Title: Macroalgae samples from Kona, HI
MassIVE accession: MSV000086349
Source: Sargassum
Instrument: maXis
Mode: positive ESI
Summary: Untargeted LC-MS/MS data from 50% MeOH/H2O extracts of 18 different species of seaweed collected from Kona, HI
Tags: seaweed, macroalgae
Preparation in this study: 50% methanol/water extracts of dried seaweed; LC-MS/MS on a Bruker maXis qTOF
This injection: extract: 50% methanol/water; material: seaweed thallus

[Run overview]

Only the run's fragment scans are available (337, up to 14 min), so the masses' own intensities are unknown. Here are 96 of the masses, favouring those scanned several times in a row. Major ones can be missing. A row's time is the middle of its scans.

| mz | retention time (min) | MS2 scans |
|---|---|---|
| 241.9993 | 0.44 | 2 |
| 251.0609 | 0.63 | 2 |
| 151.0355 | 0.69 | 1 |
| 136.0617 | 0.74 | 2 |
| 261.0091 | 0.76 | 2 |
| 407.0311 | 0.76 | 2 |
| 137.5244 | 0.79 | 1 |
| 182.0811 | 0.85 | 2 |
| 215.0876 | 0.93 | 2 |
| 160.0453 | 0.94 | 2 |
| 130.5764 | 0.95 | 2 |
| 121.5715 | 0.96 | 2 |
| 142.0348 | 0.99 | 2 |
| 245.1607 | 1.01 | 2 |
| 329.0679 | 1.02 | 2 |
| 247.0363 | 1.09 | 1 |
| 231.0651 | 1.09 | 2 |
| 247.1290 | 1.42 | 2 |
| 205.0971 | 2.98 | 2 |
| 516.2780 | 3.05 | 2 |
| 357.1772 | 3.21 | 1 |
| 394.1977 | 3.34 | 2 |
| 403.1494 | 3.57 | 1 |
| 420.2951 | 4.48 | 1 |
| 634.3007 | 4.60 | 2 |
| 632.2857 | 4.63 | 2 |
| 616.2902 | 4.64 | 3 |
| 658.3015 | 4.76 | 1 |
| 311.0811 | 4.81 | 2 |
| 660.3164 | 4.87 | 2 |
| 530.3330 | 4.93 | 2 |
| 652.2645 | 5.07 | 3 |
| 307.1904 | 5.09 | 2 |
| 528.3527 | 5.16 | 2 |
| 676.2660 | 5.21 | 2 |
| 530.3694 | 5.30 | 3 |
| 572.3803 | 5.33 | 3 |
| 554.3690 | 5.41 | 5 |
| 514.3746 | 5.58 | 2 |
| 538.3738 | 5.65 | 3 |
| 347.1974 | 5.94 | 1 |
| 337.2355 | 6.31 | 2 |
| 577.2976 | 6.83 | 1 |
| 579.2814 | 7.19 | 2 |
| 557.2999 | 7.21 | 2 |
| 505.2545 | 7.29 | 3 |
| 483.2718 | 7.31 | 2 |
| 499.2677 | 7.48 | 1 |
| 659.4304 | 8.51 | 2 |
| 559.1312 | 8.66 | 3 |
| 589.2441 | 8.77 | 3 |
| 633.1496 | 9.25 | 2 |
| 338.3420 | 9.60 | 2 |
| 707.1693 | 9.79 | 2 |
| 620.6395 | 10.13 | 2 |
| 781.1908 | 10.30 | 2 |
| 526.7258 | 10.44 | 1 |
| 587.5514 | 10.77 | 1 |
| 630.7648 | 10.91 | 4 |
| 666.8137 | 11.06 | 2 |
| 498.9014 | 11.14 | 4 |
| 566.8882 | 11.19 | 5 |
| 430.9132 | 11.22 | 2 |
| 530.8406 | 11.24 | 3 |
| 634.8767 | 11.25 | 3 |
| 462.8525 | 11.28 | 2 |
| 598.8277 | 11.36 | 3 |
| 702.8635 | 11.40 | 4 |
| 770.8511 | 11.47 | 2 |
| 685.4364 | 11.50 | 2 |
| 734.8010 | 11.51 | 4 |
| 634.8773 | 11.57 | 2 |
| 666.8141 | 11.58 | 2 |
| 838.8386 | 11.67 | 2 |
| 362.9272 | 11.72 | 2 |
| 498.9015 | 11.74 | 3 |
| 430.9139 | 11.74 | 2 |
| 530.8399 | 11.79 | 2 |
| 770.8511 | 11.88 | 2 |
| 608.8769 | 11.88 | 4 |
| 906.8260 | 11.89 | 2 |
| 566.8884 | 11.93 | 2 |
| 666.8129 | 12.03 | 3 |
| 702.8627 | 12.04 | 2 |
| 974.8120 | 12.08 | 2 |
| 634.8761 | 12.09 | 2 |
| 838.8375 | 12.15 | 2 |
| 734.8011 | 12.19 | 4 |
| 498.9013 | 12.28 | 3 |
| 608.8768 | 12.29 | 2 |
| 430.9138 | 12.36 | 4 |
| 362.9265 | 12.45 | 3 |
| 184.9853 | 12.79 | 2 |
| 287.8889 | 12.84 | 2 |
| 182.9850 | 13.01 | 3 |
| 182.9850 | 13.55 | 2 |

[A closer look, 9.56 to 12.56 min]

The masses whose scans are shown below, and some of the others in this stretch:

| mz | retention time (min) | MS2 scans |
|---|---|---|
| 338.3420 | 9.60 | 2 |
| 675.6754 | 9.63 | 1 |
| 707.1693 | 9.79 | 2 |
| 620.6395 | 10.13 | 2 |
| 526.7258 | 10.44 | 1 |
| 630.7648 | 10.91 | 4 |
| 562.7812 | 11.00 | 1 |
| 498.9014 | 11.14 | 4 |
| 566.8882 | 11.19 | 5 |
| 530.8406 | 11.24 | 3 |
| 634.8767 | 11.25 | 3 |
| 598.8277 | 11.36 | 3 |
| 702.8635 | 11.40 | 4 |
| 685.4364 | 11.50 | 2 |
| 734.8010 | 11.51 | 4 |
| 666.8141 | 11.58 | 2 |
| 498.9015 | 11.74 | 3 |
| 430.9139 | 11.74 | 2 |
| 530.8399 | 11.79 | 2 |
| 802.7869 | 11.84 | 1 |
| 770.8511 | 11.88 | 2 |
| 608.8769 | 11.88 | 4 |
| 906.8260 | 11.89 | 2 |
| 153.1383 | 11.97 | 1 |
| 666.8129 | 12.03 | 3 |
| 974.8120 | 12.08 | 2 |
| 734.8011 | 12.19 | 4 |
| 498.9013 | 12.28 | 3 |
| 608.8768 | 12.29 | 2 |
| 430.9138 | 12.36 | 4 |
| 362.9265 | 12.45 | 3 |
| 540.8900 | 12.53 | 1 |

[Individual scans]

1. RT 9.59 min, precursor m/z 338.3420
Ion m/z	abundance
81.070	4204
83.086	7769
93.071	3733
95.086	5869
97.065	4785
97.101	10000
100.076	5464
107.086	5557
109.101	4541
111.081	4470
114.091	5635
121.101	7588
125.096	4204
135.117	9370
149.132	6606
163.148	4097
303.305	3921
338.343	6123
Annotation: The ion is C22H44NO+.
Annotated peaks:
m/z 338.343 C22H44NO+ precursor
m/z 303.305 C22H39+
m/z 163.148 C12H19+
m/z 149.132 C11H17+
m/z 135.117 C10H15+
m/z 125.096 C8H13O+
m/z 121.101 C9H13+
m/z 114.091 C6H12NO+
m/z 111.081 C7H11O+
m/z 109.101 C8H13+
m/z 107.086 C8H11+
m/z 100.076 C5H10NO+
m/z 97.101 C7H13+
m/z 97.065 C6H9O+
m/z 95.086 C7H11+
m/z 83.086 C6H11+
m/z 81.070 C6H9+

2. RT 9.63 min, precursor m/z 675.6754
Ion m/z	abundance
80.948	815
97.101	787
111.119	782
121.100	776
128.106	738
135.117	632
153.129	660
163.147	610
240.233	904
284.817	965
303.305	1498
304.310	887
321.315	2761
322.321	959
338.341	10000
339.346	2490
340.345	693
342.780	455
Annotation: Tentatively the lipid FA 22:1 amide (C22H43NO, [2M+H]+). Another ion of the same compound would help confirm this.
Annotated peaks:
m/z 338.341 C22H44NO+
m/z 321.315 C22H41O+
m/z 303.305 C22H39+
m/z 163.147 C12H19+
m/z 135.117 C10H15+
m/z 128.106 C7H14NO+
m/z 121.100 C9H13+
m/z 97.101 C7H13+

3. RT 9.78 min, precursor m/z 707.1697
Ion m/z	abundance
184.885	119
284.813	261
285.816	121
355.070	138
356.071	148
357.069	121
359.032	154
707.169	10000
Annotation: Reads as siloxane background ion. This scan alone may not settle the call.

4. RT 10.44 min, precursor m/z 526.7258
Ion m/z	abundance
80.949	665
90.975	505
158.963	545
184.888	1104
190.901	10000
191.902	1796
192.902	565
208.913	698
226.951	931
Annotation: Reads as inorganic or metal-containing ion.

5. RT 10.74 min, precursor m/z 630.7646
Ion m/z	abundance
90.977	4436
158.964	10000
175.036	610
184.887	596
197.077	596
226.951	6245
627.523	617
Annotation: Reads as inorganic or metal-containing ion.

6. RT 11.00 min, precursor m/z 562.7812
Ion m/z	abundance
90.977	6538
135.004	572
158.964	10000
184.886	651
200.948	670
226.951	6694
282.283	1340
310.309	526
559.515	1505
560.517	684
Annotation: Reads as inorganic or metal-containing ion.

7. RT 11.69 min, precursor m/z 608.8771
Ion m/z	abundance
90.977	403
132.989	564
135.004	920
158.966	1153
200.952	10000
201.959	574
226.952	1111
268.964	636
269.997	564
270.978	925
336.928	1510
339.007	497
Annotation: Reads as inorganic or metal-containing ion.

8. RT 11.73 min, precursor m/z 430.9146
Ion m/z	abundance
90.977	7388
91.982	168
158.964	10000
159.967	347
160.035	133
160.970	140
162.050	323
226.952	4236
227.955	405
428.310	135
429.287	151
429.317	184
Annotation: Reads as salt cluster ion.

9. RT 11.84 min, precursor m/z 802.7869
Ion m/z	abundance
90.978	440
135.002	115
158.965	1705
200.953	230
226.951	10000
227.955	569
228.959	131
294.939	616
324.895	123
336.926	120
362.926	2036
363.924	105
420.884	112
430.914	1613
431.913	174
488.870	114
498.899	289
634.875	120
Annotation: Reads as salt cluster ion (C9H13O20Cl2Na11K+).

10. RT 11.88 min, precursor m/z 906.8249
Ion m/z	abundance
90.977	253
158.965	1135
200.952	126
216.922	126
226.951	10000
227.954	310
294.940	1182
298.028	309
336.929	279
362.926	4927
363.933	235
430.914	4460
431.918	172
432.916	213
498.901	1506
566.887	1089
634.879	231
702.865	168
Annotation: Reads as salt cluster ion.

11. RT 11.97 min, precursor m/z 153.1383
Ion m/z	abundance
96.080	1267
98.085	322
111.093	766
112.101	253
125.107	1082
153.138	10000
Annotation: The ion is C9H17N2+.
Annotated peaks:
m/z 153.138 C9H17N2+ precursor
m/z 125.107 C7H13N2+
m/z 111.093 C6H11N2+
m/z 96.080 C6H10N+

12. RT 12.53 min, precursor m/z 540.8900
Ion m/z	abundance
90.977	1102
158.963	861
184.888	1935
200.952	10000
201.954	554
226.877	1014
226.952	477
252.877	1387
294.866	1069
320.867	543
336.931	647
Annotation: Reads as inorganic or metal-containing ion.

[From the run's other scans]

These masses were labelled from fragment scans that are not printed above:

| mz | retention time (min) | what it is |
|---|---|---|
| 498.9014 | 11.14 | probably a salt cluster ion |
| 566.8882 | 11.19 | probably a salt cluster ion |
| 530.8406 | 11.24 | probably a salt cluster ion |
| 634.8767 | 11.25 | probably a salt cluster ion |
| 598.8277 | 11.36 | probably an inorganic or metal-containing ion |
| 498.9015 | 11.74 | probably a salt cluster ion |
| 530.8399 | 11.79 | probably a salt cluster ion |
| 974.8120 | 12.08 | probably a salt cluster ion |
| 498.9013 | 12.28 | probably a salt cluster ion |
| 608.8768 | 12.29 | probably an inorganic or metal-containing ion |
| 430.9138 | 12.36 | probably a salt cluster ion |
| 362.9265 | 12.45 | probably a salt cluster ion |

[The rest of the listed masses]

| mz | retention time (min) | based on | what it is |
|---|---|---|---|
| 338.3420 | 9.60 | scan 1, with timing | probably [M+H]+ of the molecule that gives 675.6754 (tentatively FA 22:1 amide), usually a lab contaminant |
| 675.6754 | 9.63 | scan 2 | tentatively FA 22:1 amide, C22H43NO [2M+H]+, usually a lab contaminant |
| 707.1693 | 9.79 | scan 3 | probably a siloxane background ion |
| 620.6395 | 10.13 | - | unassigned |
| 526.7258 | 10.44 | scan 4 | probably an inorganic or metal-containing ion |
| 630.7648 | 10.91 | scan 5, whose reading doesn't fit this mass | unassigned |
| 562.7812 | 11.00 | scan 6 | probably an inorganic or metal-containing ion |
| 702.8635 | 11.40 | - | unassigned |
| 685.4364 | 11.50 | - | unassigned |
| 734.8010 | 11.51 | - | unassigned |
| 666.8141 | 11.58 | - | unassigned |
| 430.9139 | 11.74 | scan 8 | probably a salt cluster ion |
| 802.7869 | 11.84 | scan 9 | probably a salt cluster ion |
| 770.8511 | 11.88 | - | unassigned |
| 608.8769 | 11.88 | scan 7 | probably an inorganic or metal-containing ion |
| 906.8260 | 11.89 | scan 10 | probably a salt cluster ion |
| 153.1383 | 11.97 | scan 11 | C9H17N2+ |
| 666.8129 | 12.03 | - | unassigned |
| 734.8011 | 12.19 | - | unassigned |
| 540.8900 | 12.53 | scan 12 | probably an inorganic or metal-containing ion |

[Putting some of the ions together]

- At 9.63 min, 2 masses probably come from one molecule, tentatively FA 22:1 amide (C22H43NO), usually a lab contaminant: 675.6754 [2M+H]+ and 338.3420 [M+H]+.